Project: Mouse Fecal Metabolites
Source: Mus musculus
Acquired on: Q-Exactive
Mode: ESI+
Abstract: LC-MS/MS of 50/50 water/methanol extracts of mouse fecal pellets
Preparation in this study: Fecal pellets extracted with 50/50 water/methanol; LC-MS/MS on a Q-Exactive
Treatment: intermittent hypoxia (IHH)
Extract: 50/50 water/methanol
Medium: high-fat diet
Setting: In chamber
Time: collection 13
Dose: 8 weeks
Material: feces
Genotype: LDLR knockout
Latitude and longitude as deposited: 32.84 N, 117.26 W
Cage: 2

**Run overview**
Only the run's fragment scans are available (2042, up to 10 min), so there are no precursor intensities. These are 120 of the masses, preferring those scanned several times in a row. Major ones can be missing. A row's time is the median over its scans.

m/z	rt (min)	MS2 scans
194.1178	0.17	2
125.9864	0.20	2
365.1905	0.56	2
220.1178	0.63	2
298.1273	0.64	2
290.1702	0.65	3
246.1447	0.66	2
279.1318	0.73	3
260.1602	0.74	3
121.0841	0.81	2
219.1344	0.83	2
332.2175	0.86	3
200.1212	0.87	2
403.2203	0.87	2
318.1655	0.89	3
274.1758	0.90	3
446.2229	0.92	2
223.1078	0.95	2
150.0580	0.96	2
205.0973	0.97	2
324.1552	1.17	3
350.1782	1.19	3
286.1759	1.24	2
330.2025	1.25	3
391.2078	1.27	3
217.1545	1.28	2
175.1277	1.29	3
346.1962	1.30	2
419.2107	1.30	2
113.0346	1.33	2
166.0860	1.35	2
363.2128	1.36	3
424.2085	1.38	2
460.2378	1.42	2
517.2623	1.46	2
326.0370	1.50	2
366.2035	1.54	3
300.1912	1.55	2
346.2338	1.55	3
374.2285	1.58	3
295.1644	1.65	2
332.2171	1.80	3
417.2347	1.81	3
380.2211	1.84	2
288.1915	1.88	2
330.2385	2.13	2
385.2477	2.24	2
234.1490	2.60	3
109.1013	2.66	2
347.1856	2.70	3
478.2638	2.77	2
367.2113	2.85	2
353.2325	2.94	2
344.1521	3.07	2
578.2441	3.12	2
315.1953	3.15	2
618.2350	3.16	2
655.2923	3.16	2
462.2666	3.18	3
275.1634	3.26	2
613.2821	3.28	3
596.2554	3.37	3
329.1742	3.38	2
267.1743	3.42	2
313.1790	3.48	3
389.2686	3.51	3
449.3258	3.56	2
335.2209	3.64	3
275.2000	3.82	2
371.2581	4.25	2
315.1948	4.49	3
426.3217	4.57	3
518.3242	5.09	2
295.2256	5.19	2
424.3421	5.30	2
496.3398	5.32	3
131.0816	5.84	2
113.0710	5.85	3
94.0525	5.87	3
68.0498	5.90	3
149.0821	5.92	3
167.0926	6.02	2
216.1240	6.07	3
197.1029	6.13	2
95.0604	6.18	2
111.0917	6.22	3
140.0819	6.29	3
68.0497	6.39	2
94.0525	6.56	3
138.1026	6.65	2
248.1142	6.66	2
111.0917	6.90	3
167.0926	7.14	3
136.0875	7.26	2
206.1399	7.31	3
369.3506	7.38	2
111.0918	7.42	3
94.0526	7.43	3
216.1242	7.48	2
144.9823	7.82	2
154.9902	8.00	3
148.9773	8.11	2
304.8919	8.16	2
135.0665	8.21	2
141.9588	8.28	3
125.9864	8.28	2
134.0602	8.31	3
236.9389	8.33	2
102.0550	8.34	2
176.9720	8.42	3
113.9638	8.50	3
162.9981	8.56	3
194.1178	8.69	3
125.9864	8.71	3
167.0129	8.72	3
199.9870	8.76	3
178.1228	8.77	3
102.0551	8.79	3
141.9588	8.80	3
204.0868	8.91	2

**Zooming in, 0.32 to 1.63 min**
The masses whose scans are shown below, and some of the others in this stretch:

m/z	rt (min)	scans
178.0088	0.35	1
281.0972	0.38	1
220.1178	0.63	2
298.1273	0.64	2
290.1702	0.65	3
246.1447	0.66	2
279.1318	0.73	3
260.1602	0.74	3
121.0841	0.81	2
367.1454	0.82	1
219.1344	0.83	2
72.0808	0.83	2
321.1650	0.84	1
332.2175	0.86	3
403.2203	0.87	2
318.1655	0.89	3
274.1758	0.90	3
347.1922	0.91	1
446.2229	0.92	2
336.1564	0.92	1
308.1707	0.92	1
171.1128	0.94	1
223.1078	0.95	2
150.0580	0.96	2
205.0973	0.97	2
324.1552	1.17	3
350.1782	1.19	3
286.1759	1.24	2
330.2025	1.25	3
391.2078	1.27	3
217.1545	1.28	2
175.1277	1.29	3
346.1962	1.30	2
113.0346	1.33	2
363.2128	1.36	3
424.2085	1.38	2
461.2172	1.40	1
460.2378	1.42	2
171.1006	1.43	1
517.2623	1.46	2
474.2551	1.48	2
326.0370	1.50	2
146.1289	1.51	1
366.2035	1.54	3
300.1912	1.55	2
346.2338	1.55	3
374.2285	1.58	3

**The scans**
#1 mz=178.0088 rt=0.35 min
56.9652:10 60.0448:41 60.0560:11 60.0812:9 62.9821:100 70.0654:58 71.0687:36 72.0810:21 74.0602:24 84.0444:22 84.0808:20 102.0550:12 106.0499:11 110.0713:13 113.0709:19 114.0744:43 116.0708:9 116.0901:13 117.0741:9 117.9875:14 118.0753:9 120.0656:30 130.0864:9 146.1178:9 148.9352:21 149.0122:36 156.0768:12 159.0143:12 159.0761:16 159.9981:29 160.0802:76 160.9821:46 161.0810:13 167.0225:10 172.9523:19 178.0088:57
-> Losses from the precursor: NH3 to 160.9821, H2O to 159.9981, C2H4O2 to 117.9875. No formula scored well. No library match.

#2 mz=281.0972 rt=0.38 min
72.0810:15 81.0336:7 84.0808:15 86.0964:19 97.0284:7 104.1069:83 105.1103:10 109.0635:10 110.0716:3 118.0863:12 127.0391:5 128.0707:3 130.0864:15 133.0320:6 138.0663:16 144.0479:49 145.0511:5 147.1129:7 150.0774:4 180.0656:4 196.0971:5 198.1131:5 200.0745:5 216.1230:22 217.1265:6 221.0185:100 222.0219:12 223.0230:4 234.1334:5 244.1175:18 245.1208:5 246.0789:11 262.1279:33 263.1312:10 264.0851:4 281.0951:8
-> Low-mass fragments fit 118.0863 C5H12NO2+, 86.0964 C5H12N+, 84.0808 C5H10N+, 72.0810 C4H10N+. Often a marker: 86.0964 (leucine or isoleucine immonium); isomers are possible. No formula scored well. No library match.

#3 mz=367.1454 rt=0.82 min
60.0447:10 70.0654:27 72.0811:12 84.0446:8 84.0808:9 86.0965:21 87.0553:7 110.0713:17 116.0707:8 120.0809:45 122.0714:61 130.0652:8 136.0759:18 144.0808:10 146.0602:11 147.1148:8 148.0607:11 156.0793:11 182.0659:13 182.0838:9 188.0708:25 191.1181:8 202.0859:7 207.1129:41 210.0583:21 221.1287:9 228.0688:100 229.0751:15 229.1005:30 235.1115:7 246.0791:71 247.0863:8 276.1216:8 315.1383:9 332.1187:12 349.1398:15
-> Likely calcium adduct ion: CaC17H29NO3S+.

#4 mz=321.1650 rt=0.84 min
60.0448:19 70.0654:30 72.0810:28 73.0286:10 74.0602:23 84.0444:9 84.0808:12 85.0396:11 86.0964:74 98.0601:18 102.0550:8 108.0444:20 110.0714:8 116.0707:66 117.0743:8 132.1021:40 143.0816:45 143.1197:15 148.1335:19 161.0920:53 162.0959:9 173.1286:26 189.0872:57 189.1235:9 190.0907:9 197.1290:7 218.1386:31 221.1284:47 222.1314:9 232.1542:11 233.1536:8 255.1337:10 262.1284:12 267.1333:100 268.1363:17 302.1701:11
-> Ion C13H25N2O7+, likely [M+H]+ of C13H24N2O7; structure open.
Fragment ions: 60.0448 C2H6NO+ | 70.0654 C4H8N+ | 72.0810 C4H10N+ | 73.0286 C3H5O2+ | 74.0602 C3H8NO+ | 84.0444 C4H6NO+ | 84.0808 C5H10N+ | 85.0396 C3H5N2O+ | 86.0964 C5H12N+ | 98.0601 C5H8NO+ | 102.0550 C4H8NO2+ | 108.0444 C6H6NO+ | 116.0707 C5H10NO2+ | 132.1021 C6H14NO2+ | 143.0816 C6H11N2O2+ | 148.1335 C7H18NO2+ | 161.0920 C6H13N2O3+ | 173.1286 C8H17N2O2+ | 189.0872 C7H13N2O4+ | 189.1235 C8H17N2O3+ | 197.1290 C10H17N2O2+ | 218.1386 C10H20NO4+ | 221.1284 C12H17N2O2+ | 232.1542 C11H22NO4+ (loss of C2H3NO3) | 255.1337 C12H19N2O4+ | 262.1284 C11H20NO6+ (loss of C2H5NO) | 267.1333 C13H19N2O4+ (loss of 3 H2O)

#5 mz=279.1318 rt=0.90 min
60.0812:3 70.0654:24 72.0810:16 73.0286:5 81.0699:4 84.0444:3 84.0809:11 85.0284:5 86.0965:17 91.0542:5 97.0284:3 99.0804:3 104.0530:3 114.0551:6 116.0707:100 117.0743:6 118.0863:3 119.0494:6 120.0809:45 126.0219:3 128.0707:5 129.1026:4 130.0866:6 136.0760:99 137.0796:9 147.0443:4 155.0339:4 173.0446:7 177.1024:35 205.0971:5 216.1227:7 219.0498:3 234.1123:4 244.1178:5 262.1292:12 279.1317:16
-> Ion C14H19N2O4+, likely [M+H]+ of C14H18N2O4; structure open. Likely class: Carboxylic acids and derivatives. A better scan would help confirm this.
Fragment ions: 70.0654 C4H8N+ | 72.0810 C4H10N+ | 73.0286 C3H5O2+ | 81.0699 C6H9+ | 84.0809 C5H10N+ | 85.0284 C4H5O2+ | 86.0965 C5H12N+ | 91.0542 C7H7+ | 114.0551 C5H8NO2+ | 116.0707 C5H10NO2+ | 119.0494 C8H7O+ | 120.0809 C8H10N+ | 128.0707 C6H10NO2+ | 130.0866 C6H12NO2+ | 136.0760 C8H10NO+ | 177.1024 C10H13N2O+ | 205.0971 C11H13N2O2+ (loss of C3H6O2) | 279.1317 C14H19N2O4+ precursor

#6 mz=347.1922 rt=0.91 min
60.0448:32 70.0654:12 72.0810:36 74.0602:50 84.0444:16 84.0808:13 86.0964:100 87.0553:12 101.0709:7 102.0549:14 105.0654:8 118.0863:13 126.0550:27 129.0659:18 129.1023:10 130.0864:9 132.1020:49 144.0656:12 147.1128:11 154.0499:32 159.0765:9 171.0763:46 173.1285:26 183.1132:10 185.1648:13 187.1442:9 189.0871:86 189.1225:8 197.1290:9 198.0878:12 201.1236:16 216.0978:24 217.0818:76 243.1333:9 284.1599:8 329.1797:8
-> Ion C14H27N4O6+, likely [M+H]+ of C14H26N4O6; structure open.
Fragment ions: 60.0448 C2H6NO+ | 70.0654 C4H8N+ | 72.0810 C4H10N+ | 74.0602 C3H8NO+ | 84.0444 C4H6NO+ | 84.0808 C5H10N+ | 86.0964 C5H12N+ | 87.0553 C3H7N2O+ | 101.0709 C4H9N2O+ | 102.0549 C4H8NO2+ | 105.0654 C3H9N2O2+ | 118.0863 C5H12NO2+ | 126.0550 C6H8NO2+ | 129.0659 C5H9N2O2+ | 129.1023 C6H13N2O+ | 130.0864 C6H12NO2+ | 132.1020 C6H14NO2+ | 144.0656 C6H10NO3+ | 147.1128 C6H15N2O2+ | 154.0499 C7H8NO3+ | 159.0765 C6H11N2O3+ | 171.0763 C7H11N2O3+ | 173.1285 C8H17N2O2+ | 183.1132 C9H15N2O2+ | 185.1648 C10H21N2O+ | 187.1442 C9H19N2O2+ | 189.0871 C7H13N2O4+ | 189.1225 C8H17N2O3+ | 197.1290 C10H17N2O2+ | 198.0878 C8H12N3O3+ | 201.1236 C9H17N2O3+ | 216.0978 C8H14N3O4+ | 217.0818 C8H13N2O5+ | 243.1333 C11H19N2O4+ | 284.1599 C13H22N3O4+ (loss of CH5NO2) | 329.1797 C14H25N4O5+ (loss of H2O)

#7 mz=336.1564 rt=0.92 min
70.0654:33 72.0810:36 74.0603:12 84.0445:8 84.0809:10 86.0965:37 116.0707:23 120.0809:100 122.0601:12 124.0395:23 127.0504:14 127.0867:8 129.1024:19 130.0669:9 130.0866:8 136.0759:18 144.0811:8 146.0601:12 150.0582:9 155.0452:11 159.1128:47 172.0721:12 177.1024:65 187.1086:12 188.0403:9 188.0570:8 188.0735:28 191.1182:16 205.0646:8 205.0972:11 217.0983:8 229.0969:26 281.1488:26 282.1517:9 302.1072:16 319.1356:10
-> [M+H]+ of C13H25N3O5S; a weak lead is Ser-Val-Met, CSCCC(NC(=O)C(NC(=O)C(N)CO)C(C)C)C(=O)O or something close to it.
Fragment ions: 70.0654 C4H8N+ | 72.0810 C4H10N+ | 74.0603 C3H8NO+ | 84.0445 C4H6NO+ | 84.0809 C5H10N+ | 86.0965 C5H12N+ | 116.0707 C5H10NO2+ | 120.0809 C8H10N+ | 122.0601 C7H8NO+ | 124.0395 C6H6NO2+ | 127.0504 C5H7N2O2+ | 127.0867 C6H11N2O+ | 129.1024 C6H13N2O+ | 130.0866 C6H12NO2+ | 136.0759 C8H10NO+ | 144.0811 C10H10N+ | 146.0601 C9H8NO+ | 150.0582 C5H12NO2S+ | 155.0452 C6H7N2O3+ | 159.1128 C7H15N2O2+ | 172.0721 C6H10N3O3+ | 177.1024 C10H13N2O+ | 187.1086 C8H15N2O3+ | 188.0735 C8H14NO2S+ | 191.1182 C11H15N2O+ | 205.0646 C7H13N2O3S+ | 205.0972 C11H13N2O2+ | 217.0983 C12H13N2O2+

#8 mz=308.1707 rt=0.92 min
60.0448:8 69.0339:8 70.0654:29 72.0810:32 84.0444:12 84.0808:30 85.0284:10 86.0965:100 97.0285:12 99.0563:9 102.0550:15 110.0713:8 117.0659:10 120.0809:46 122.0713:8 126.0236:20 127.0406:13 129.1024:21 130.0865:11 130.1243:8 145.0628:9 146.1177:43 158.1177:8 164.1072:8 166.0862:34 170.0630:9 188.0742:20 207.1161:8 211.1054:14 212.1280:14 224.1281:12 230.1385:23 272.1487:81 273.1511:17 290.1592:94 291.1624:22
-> Ion formula probably C13H26NO7+.
Fragment ions: 60.0448 C2H6NO+ | 69.0339 C4H5O+ | 70.0654 C4H8N+ | 72.0810 C4H10N+ | 84.0444 C4H6NO+ | 84.0808 C5H10N+ | 85.0284 C4H5O2+ | 86.0965 C5H12N+ | 97.0285 C5H5O2+ | 102.0550 C4H8NO2+ | 120.0809 C8H10N+ | 127.0406 C9H5N+• | 130.0865 C6H12NO2+ | 146.1177 C7H16NO2+ | 158.1177 C8H16NO2+ | 164.1072 C10H14NO+ | 166.0862 C9H12NO2+ | 212.1280 C11H18NO3+ | 224.1281 C12H18NO3+ | 230.1385 C11H20NO4+ (loss of C2H6O3) | 272.1487 C13H22NO5+ (loss of 2 H2O) | 290.1592 C13H24NO6+ (loss of H2O)

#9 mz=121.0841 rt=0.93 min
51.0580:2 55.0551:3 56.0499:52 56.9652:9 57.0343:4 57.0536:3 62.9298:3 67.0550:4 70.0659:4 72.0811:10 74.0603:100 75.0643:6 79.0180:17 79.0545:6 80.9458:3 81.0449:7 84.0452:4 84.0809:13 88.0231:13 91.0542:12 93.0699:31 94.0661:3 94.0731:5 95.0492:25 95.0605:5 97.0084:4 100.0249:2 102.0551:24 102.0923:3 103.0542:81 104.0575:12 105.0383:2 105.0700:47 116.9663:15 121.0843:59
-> Composition C8H10N+; not identified further. What was isolated is the M+1 isotope of that ion.

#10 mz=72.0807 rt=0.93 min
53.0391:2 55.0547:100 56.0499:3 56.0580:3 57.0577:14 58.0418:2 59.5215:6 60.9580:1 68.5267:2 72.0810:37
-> Composition C4H10N+; not identified further.
Fragment ions: 55.0547 C4H7+ (loss of NH3) | 72.0810 C4H10N+ precursor

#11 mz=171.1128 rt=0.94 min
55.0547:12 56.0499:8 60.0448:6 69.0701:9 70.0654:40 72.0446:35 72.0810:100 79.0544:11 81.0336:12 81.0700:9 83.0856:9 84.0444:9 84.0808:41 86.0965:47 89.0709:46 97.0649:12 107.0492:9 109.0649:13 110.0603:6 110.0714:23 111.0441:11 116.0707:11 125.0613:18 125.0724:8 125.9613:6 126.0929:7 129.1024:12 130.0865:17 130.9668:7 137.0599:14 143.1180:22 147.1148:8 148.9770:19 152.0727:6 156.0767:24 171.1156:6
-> Ion C8H15N2O2+, likely [M+H]+ of C8H14N2O2; structure open.
Structure candidates for C8H14N2O2 [M+H]+, most likely first: 2-methyl-5-propan-2-yl-2,5-dihydropyrazine-3,6-diol, CC1N=C(O)C(C(C)C)N=C1O, p=0.11 | other, p=0.89
Fragment ions: 55.0547 C4H7+ | 56.0499 C3H6N+ | 60.0448 C2H6NO+ | 69.0701 C5H9+ | 70.0654 C4H8N+ | 72.0446 C3H6NO+ (loss of C5H9NO) | 72.0810 C4H10N+ (loss of C4H5NO2) | 79.0544 C6H7+ (loss of C2H8N2O2) | 81.0336 C5H5O+ (loss of C3H10N2O) | 81.0700 C6H9+ (loss of C2H6N2O2) | 83.0856 C6H11+ (loss of C2H4N2O2) | 84.0444 C4H6NO+ (loss of C4H9NO) | 84.0808 C5H10N+ (loss of C3H5NO2) | 86.0965 C5H12N+ (loss of C3H3NO2) | 89.0709 C3H9N2O+ (loss of C5H6O) | 97.0649 C6H9O+ (loss of C2H6N2O) | 107.0492 C7H7O+ | 109.0649 C7H9O+ (loss of CH6N2O) | 110.0603 C6H8NO+ (loss of C2H7NO) | 111.0441 C6H7O2+ (loss of C2H8N2) | 116.0707 C5H10NO2+ (loss of C3H5N) | 129.1024 C6H13N2O+ (loss of C2H2O) | 130.0865 C6H12NO2+ (loss of C2H3N) | 143.1180 C7H15N2O+ (loss of CO)

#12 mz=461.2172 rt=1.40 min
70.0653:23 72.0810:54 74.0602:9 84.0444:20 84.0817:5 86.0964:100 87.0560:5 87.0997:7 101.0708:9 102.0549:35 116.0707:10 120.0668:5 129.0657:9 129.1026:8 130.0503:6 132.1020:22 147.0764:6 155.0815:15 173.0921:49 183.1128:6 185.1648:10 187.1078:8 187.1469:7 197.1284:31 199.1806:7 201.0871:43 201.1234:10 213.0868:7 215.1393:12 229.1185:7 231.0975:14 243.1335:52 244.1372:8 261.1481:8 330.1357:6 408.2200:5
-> Low-mass fragments fit 130.0503 C5H8NO3+, 116.0707 C5H10NO2+, 102.0549 C4H8NO2+, 101.0708 C4H9N2O+, 87.0560 C3H7N2O+, 86.0964 C5H12N+, 84.0817 C5H10N+, 84.0444 C4H6NO+, 74.0602 C3H8NO+, 72.0810 C4H10N+, 70.0653 C4H8N+. Often a marker: 86.0964 (leucine or isoleucine immonium), 84.0444 (glutamate or glutamine fragment), 70.0653 (proline immonium); isomers are possible. No formula scored well. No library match.

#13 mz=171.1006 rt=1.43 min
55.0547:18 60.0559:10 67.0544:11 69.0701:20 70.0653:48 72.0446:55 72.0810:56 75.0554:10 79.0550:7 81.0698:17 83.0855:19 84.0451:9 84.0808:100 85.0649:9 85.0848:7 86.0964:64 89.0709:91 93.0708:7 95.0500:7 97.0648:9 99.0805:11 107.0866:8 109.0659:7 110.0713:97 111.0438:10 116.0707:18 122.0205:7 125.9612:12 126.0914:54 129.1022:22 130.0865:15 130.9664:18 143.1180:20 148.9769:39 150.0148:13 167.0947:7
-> Low-mass fragments fit 116.0707 C5H10NO2+, 95.0500 C6H7O+, 93.0708 C7H9+, 83.0855 C6H11+, 81.0698 C6H9+, 79.0550 C6H7+, 69.0701 C5H9+, 67.0544 C5H7+, 55.0547 C4H7+. No formula scored well. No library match.

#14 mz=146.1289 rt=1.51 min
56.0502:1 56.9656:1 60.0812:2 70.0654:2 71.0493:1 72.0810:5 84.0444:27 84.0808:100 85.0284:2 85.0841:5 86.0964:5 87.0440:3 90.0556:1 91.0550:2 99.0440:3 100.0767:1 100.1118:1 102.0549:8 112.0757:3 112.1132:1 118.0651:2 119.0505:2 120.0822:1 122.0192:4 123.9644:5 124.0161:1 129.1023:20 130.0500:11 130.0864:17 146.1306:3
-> Ion formula probably C6H16N3O+. Another ion of the same compound would help confirm this.
Fragment ions: 72.0810 C4H10N+ (loss of C2H6N2O) | 84.0808 C5H10N+ (loss of CH6N2O) | 86.0964 C5H12N+ (loss of CH4N2O) | 129.1023 C6H13N2O+ (loss of NH3)

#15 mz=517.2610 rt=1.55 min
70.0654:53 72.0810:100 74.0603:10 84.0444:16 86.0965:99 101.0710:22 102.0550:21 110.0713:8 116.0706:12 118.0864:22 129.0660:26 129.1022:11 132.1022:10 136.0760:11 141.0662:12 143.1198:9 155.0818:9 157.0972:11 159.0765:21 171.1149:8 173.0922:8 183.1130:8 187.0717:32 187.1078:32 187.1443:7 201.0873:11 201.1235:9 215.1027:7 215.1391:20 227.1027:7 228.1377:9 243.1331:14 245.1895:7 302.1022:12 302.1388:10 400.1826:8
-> Low-mass fragments fit 118.0864 C5H12NO2+, 116.0706 C5H10NO2+, 102.0550 C4H8NO2+, 101.0710 C4H9N2O+, 86.0965 C5H12N+, 84.0444 C4H6NO+, 74.0603 C3H8NO+, 72.0810 C4H10N+, 70.0654 C4H8N+. Often a marker: 86.0965 (leucine or isoleucine immonium), 84.0444 (glutamate or glutamine fragment), 70.0654 (proline immonium); isomers are possible. Tentative formulas, best first: C20H41N2O13+, score 0.10. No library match.

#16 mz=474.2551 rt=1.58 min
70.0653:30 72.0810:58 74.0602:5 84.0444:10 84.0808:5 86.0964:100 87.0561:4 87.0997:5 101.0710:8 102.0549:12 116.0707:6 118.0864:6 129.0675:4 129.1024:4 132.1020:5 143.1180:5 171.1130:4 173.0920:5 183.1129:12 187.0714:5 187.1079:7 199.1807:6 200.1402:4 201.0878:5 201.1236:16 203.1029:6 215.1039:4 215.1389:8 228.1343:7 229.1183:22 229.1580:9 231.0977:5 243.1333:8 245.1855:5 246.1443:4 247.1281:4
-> Ion C20H36N5O8+, likely [M+H]+ of C20H35N5O8; structure open. A better scan would help confirm this.
Fragment ions: 70.0653 C4H8N+ | 72.0810 C4H10N+ | 74.0602 C3H8NO+ | 84.0444 C4H6NO+ | 84.0808 C5H10N+ | 86.0964 C5H12N+ | 87.0561 C3H7N2O+ | 101.0710 C4H9N2O+ | 102.0549 C4H8NO2+ | 116.0707 C5H10NO2+ | 118.0864 C5H12NO2+ | 129.1024 C6H13N2O+ | 132.1020 C6H14NO2+ | 143.1180 C7H15N2O+ | 171.1130 C8H15N2O2+ | 173.0920 C7H13N2O3+ | 183.1129 C9H15N2O2+ | 187.0714 C7H11N2O4+ | 187.1079 C8H15N2O3+ | 199.1807 C11H23N2O+ | 200.1402 C9H18N3O2+ | 201.0878 C8H13N2O4+ | 201.1236 C9H17N2O3+ | 203.1029 C8H15N2O4+ | 215.1039 C9H15N2O4+ | 215.1389 C10H19N2O3+ | 228.1343 C10H18N3O3+ | 229.1183 C10H17N2O4+ | 229.1580 C16H21O+ | 231.0977 C9H15N2O5+ | 243.1333 C11H19N2O4+ | 245.1855 C12H25N2O3+ | 246.1443 C10H20N3O4+

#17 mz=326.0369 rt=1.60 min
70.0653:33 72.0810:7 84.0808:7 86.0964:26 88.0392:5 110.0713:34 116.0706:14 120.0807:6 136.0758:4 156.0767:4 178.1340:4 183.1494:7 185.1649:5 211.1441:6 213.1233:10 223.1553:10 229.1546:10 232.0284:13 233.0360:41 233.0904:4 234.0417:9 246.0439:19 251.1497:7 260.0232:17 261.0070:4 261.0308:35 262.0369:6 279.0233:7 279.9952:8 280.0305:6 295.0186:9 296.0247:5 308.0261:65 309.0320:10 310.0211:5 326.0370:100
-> Likely Urothion, CSc1c(C(O)CO)sc2nc3nc(N)[nH]c(=O)c3nc12 (C11H11N5O3S2, [M+H]+).
Structure candidates for C11H11N5O3S2 [M+H]+, most likely first: Urothion, CSc1c(C(O)CO)sc2nc3nc(N)[nH]c(=O)c3nc12, p=0.76 | other, p=0.24
Fragment ions: 70.0653 C4H8N+ | 88.0392 C3H6NO2+ | 110.0713 C5H8N3+ | 120.0807 C8H10N+ | 136.0758 C8H10NO+ | 232.0284 C9H6N5OS+ (loss of C2H6O2S) | 233.0360 C9H7N5OS+• | 246.0439 C10H8N5OS+ (loss of CH4O2S) | 260.0232 C10H6N5O2S+ | 261.0308 C10H7N5O2S+• | 279.0233 C10H9N5OS2+• | 279.9952 C9H6N5O2S2+ (loss of C2H6O) | 280.0305 C10H10N5OS2+ (loss of CH2O2) | 295.0186 C10H9N5O2S2+• | 308.0261 C11H10N5O2S2+ (loss of H2O) | 326.0370 C11H12N5O3S2+ precursor

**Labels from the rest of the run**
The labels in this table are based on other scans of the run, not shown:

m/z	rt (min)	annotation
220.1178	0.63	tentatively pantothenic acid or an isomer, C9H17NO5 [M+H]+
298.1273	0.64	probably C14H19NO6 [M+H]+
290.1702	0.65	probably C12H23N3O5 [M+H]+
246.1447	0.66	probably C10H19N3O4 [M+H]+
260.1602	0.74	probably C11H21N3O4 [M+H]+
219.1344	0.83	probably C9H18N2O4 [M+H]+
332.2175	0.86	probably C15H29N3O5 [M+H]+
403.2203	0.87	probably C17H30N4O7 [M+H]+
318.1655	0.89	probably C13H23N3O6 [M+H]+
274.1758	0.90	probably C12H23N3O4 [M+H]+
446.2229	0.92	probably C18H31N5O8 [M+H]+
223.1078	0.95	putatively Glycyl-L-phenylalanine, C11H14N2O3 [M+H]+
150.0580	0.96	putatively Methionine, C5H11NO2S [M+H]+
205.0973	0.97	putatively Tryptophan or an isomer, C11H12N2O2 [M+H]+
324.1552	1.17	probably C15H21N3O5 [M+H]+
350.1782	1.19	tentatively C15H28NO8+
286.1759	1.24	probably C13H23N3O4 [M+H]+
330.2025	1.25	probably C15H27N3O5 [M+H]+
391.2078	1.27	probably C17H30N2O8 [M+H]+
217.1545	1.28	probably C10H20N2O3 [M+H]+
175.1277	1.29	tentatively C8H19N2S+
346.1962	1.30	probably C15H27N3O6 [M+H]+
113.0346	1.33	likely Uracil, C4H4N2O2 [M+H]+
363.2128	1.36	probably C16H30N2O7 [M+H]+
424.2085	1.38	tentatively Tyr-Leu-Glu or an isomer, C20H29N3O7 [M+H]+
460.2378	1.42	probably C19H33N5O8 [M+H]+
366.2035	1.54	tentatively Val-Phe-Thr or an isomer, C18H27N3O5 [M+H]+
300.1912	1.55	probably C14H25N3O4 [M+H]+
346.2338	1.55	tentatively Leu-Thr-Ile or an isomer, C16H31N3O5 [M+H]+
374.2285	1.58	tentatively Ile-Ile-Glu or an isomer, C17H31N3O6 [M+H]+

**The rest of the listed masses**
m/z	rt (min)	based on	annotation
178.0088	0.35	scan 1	unknown
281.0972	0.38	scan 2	unknown
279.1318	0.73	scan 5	probably C14H18N2O4 [M+H]+
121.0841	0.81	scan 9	perhaps an isotope peak of C8H10N+
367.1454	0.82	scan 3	probably a calcium adduct ion
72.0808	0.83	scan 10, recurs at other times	C4H10N+ (perhaps background, or a peak's tail)
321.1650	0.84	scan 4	probably C13H24N2O7 [M+H]+
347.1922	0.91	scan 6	probably C14H26N4O6 [M+H]+
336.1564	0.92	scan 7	tentatively Ser-Val-Met or an isomer, C13H25N3O5S [M+H]+
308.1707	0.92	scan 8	tentatively C13H26NO7+
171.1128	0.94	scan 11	probably C8H14N2O2 [M+H]+
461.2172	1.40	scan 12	unknown
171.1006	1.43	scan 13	unknown
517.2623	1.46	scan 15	unknown
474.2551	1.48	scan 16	probably C20H35N5O8 [M+H]+
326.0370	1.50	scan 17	likely Urothion, C11H11N5O3S2 [M+H]+
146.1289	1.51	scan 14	tentatively C6H16N3O+